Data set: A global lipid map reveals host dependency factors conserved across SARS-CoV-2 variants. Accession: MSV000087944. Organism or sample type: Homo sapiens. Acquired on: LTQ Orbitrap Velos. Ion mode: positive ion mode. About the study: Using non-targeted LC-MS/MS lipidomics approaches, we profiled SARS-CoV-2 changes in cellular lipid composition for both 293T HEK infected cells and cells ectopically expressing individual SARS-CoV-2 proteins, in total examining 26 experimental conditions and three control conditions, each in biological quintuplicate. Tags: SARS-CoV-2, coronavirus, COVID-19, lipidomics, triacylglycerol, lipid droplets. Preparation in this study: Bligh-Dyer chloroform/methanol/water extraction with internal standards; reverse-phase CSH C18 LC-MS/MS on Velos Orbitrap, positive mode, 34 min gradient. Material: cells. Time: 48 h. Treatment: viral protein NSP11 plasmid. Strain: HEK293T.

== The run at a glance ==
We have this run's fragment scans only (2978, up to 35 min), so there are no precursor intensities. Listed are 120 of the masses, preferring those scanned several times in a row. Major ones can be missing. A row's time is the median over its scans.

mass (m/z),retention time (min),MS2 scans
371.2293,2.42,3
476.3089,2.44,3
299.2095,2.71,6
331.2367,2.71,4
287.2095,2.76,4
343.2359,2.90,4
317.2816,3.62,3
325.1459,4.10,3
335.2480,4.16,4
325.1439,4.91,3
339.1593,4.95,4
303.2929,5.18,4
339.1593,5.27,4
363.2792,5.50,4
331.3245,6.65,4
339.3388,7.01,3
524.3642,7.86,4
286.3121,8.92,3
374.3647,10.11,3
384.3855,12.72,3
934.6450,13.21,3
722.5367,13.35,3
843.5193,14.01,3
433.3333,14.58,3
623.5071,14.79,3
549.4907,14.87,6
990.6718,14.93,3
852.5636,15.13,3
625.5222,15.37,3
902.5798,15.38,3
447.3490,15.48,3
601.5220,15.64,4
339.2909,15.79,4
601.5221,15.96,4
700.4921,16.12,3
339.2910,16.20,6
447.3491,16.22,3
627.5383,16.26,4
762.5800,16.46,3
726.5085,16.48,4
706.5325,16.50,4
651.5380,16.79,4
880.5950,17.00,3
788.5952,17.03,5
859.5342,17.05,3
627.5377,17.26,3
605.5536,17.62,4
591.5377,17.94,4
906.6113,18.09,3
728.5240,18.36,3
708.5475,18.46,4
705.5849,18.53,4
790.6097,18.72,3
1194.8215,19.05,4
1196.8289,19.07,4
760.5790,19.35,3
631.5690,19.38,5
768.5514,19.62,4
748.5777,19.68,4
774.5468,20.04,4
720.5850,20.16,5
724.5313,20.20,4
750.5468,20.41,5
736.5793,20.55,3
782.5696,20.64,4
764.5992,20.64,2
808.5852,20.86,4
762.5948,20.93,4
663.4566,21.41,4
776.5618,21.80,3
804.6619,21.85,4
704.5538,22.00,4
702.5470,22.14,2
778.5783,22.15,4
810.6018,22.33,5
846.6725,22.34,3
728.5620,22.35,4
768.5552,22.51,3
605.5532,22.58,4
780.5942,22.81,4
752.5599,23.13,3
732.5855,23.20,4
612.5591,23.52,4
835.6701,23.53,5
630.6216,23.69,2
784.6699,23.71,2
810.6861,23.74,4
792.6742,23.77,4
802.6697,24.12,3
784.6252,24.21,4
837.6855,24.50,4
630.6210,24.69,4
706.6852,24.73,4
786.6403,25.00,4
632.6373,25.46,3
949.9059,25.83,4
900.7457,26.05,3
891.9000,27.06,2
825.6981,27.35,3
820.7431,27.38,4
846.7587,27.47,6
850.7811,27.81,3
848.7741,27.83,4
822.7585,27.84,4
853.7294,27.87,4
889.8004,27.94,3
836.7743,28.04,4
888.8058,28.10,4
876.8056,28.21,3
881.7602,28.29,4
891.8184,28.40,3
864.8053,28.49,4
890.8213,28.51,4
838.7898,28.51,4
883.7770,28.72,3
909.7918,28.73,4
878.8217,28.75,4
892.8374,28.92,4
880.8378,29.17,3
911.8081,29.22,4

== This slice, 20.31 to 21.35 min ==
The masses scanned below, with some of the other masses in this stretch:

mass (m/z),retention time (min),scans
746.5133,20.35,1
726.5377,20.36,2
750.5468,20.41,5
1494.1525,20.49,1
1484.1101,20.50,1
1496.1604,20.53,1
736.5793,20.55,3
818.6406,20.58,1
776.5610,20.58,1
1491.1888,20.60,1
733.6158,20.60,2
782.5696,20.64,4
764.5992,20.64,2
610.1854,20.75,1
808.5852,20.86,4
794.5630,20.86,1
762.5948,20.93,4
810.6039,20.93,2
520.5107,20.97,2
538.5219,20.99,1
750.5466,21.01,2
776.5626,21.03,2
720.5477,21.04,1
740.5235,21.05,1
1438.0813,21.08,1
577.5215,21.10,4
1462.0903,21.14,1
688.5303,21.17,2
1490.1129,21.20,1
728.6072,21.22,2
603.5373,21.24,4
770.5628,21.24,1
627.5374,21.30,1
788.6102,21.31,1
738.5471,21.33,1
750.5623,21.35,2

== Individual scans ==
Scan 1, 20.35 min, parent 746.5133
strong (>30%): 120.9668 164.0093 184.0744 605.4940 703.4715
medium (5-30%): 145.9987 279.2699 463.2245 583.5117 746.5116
Tentative composition C41H74NNaO7P+. Estimated probability 0.71. Class: Glycerophospholipids. A better scan would help confirm this.
Peaks: 145.9987 = C2H6NNaO3P+ | 164.0093 = C2H8NNaO4P+ | 279.2699 = C19H35O+ | 463.2245 = C23H37NaO6P+ | 583.5117 = C39H67O3+ | 703.4715 = C39H69NaO7P+ loss of C2H5N | 746.5116 = precursor

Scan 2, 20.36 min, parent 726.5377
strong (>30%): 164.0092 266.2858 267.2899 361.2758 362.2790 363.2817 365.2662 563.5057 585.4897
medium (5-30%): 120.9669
Tentative composition C41H75NO7P+. The selected precursor is its M+2 isotope peak.

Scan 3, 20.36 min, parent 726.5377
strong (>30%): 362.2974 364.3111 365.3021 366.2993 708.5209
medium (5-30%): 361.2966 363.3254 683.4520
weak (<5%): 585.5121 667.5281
Tentative composition C41H75NO7P+. The selected precursor is its M+2 isotope peak.

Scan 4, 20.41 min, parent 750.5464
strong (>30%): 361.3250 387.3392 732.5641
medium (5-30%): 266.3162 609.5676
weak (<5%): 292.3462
Tentative composition C43H77NO7P+.

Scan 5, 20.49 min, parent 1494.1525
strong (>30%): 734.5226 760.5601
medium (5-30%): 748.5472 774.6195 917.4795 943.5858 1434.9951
Tentative composition C80H164N2NaO16P2+. This ion alone may not settle the call. Much of the strong signal is not assigned to this ion.

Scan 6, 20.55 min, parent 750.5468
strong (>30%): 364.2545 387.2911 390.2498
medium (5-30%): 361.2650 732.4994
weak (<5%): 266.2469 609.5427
Tentative composition C43H77NO7P+. Estimated probability 0.79.
Peaks: 387.2911 = C25H39O3+

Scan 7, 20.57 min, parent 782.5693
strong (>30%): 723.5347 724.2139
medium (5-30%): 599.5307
A weak lead: PC O-34:2;O, C42H82NO8P, [M+Na]+. A better scan would help confirm this. Estimated probability 0.67.

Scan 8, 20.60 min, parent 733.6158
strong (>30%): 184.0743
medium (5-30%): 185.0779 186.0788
Tentative composition C41H84N2O6P+. Estimated probability 0.85. Class: Sphingolipids. The selected precursor is its M+2 isotope peak.

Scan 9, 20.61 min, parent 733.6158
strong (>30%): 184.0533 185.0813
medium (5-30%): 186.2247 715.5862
Tentative composition C41H84N2O6P+. The selected precursor is its M+2 isotope peak. Estimated probability 0.62.

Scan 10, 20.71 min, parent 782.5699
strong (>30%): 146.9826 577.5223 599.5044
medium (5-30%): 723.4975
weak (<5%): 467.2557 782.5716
[M+Na]+ of PC 34:1, C42H82NO8P. Estimated probability 0.97.
Peaks: 146.9826 = C2H5NaO4P+ | 467.2557 = C23H41NaO6P+ | 577.5223 = C37H69O4+ | 599.5044 = C37H68NaO4+ | 723.4975 = C39H73NaO8P+ loss of C3H9N | 782.5716 = precursor

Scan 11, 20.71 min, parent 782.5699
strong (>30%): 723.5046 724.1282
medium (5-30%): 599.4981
The ion is C42H82NNaO8P+. Much of the strong signal is not assigned to this ion.

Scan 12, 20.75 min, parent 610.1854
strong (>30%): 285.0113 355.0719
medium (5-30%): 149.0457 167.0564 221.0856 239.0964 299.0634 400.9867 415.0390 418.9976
Reads as siloxane background ion. Estimated probability 0.95.

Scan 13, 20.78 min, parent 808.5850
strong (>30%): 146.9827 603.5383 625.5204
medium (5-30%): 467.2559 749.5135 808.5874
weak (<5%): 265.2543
The ion is C44H84NNaO8P+. Estimated probability 0.95. Class: Glycerophospholipids.
Peaks: 146.9827 = C2H5NaO4P+ | 265.2543 = C18H33O+ | 467.2559 = C23H41NaO6P+ | 603.5383 = C39H71O4+ | 749.5135 = C41H75NaO8P+ loss of C3H9N | 808.5874 = precursor

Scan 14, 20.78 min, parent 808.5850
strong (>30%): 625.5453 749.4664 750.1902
The ion is C44H84NNaO8P+. A better scan would help confirm this. Much of the strong signal is not assigned to this ion.

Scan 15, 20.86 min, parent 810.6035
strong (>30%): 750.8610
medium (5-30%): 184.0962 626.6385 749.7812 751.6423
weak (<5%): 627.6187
Tentative composition C46H85NO8P+. A better scan would help confirm this. Much of the strong signal is not assigned to this ion.

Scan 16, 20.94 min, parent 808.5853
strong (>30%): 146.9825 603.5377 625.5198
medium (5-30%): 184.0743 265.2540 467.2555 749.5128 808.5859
Tentative composition C44H84NNaO8P+. Estimated probability 0.75. Class: Glycerophospholipids. A better scan would help confirm this.
Peaks: 146.9825 = C2H5NaO4P+ | 265.2540 = C18H33O+ | 467.2555 = C23H41NaO6P+ | 603.5377 = C39H71O4+ | 749.5128 = C41H75NaO8P+ loss of C3H9N | 808.5859 = precursor

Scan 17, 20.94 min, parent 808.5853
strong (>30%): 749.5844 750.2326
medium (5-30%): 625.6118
Tentative composition C44H84NNaO8P+. A better scan would help confirm this.

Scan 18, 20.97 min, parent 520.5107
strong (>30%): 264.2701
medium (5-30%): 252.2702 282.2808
[M+H-H2O]+ of Cer 18:1;O2/16:0, C34H67NO3 (rule-based lipid annotation). Double-bond positions are not determined.
Peaks: 252.2702 = C17H34N+ | 264.2701 = C18H34N+ | 282.2808 = C18H36NO+

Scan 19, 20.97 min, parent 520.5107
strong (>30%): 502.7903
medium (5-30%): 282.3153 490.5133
Tentative composition C34H66NO2+. Much of the strong signal is not assigned to this ion.

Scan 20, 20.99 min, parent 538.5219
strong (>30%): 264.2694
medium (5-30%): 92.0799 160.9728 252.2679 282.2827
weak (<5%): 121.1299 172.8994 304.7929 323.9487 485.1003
A weak lead: Cer 34:1;O2, C34H67NO3, [M+H]+. A better scan would help confirm this. Estimated probability 0.57.
Peaks: 264.2694 = C18H34N+

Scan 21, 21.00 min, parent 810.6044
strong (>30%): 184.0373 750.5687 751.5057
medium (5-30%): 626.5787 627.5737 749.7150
Tentative composition C46H85NO8P+. A better scan would help confirm this. Much of the strong signal is not assigned to this ion.

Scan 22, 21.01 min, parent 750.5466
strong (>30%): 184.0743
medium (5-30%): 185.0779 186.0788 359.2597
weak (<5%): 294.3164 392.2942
Tentative composition C43H77NO7P+. Estimated probability 0.82. Class: Glycerophospholipids.
Peaks: 184.0743 = C5H15NO4P+ | 359.2597 = C23H35O3+ | 392.2942 = C20H43NO4P+

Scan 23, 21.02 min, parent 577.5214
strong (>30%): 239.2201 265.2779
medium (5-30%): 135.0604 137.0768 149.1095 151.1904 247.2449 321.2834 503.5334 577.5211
Tentative composition C37H69O4+. A better scan would help confirm this. Much of the strong signal is not assigned to this ion.

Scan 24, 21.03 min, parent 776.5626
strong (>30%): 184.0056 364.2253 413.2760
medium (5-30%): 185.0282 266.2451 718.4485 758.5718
The ion is C45H79NO7P+. A better scan would help confirm this.

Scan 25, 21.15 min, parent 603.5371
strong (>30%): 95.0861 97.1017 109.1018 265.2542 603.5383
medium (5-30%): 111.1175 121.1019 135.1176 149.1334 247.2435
The ion is C39H71O4+. Estimated probability 1.00. Class: Glycerolipids.
Peaks: 95.0861 = C7H11+ | 97.1017 = C7H13+ | 109.1018 = C8H13+ | 111.1175 = C8H15+ | 121.1019 = C9H13+ | 135.1176 = C10H15+ | 149.1334 = C11H17+ | 247.2435 = C18H31+ | 265.2542 = C18H33O+ | 603.5383 = precursor

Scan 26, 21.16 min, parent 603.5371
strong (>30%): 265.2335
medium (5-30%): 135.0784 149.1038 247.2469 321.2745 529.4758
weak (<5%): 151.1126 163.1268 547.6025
Tentative composition C39H71O4+. A better scan would help confirm this. Much of the strong signal is not assigned to this ion.

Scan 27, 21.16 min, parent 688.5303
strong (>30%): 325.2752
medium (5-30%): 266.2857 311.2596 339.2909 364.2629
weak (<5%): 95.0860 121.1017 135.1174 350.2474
Likely formula C38H74NO7P ([M+H]+, ion C38H75NO7P+). Estimated probability 1.00. Class: Glycerophospholipids.
Peaks: 266.2857 = C18H36N+ | 311.2596 = C19H35O3+ | 325.2752 = C20H37O3+ | 339.2909 = C21H39O3+ | 350.2474 = C17H37NO4P+ | 364.2629 = C18H39NO4P+

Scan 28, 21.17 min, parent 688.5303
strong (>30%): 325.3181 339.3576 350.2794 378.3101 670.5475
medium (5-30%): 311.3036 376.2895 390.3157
The ion is C38H75NO7P+. A better scan would help confirm this. Much of the strong signal is not assigned to this ion.

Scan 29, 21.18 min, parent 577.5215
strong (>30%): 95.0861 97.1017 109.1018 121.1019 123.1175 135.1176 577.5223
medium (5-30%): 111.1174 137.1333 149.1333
The ion is C37H69O4+. Estimated probability 1.00. Class: Glycerolipids.
Peaks: 95.0861 = C7H11+ | 97.1017 = C7H13+ | 109.1018 = C8H13+ | 111.1174 = C8H15+ | 121.1019 = C9H13+ | 123.1175 = C9H15+ | 135.1176 = C10H15+ | 137.1333 = C10H17+ | 149.1333 = C11H17+ | 577.5223 = precursor

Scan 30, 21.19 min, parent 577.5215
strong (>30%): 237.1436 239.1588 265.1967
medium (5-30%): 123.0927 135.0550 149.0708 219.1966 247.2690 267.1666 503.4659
The ion is C37H69O4+. A better scan would help confirm this. Much of the strong signal is not assigned to this ion.

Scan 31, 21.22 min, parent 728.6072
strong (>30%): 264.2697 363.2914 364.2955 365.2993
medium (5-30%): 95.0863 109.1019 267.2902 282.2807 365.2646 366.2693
Level 3: HexCer 18:1;O2/18:0 | C42H81NO8 | [M+H]+.
Peaks: 95.0863 = C7H11+ | 109.1019 = C8H13+ | 264.2697 = C18H34N+ | 282.2807 = C18H36NO+ | 363.2914 = C23H39O3+

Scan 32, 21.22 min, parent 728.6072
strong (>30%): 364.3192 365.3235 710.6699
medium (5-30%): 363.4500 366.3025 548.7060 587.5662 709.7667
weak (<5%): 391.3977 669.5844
Tentative composition C42H82NO8+. A better scan would help confirm this.

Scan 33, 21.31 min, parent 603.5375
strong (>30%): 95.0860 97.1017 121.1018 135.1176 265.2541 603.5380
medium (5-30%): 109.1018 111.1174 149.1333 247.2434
The ion is C39H71O4+. Estimated probability 1.00. Class: Glycerolipids.
Peaks: 95.0860 = C7H11+ | 97.1017 = C7H13+ | 109.1018 = C8H13+ | 111.1174 = C8H15+ | 121.1018 = C9H13+ | 135.1176 = C10H15+ | 149.1333 = C11H17+ | 247.2434 = C18H31+ | 265.2541 = C18H33O+ | 603.5380 = precursor

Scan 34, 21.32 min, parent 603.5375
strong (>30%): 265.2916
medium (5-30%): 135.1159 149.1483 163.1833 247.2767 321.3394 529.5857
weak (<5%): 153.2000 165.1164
The ion is C39H71O4+.

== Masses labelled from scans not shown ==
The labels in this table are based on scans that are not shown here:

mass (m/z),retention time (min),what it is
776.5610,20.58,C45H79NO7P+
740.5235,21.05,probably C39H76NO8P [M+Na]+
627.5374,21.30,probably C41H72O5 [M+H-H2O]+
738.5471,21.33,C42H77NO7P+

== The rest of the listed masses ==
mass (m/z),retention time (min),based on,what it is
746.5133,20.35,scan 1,tentatively C41H74NNaO7P+
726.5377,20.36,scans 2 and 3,perhaps an isotope peak of C41H75NO7P+
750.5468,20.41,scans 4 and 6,tentatively C43H77NO7P+
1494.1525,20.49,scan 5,tentatively C80H164N2NaO16P2+ (the spectrum may be mixed)
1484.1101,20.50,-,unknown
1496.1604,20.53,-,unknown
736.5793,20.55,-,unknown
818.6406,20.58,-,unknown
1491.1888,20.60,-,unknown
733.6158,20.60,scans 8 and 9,perhaps an isotope peak of C41H84N2O6P+
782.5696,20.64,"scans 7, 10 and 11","PC 34:1, C42H82NO8P [M+Na]+"
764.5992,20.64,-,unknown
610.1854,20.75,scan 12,probably a siloxane background ion
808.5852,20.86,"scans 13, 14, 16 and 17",C44H84NNaO8P+
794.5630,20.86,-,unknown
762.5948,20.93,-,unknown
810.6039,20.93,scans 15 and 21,tentatively C46H85NO8P+ (the spectrum may be mixed)
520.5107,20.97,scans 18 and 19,"Cer 18:1;O2/16:0, C34H67NO3 [M+H-H2O]+"
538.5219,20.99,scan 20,"tentatively Cer 34:1;O2, C34H67NO3 [M+H]+"
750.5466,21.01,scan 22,tentatively C43H77NO7P+
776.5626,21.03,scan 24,probably C45H79NO7P+
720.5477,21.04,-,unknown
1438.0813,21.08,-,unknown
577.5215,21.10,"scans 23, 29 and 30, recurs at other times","tentatively C37H69O4+ (the spectrum may be mixed) (perhaps background, or a peak's tail)"
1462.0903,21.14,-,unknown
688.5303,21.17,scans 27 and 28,probably C38H74NO7P [M+H]+
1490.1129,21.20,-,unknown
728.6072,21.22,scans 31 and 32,"HexCer 18:1;O2/18:0, C42H81NO8 [M+H]+"
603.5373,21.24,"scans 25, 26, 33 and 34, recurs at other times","C39H71O4+ (perhaps background, or a peak's tail)"
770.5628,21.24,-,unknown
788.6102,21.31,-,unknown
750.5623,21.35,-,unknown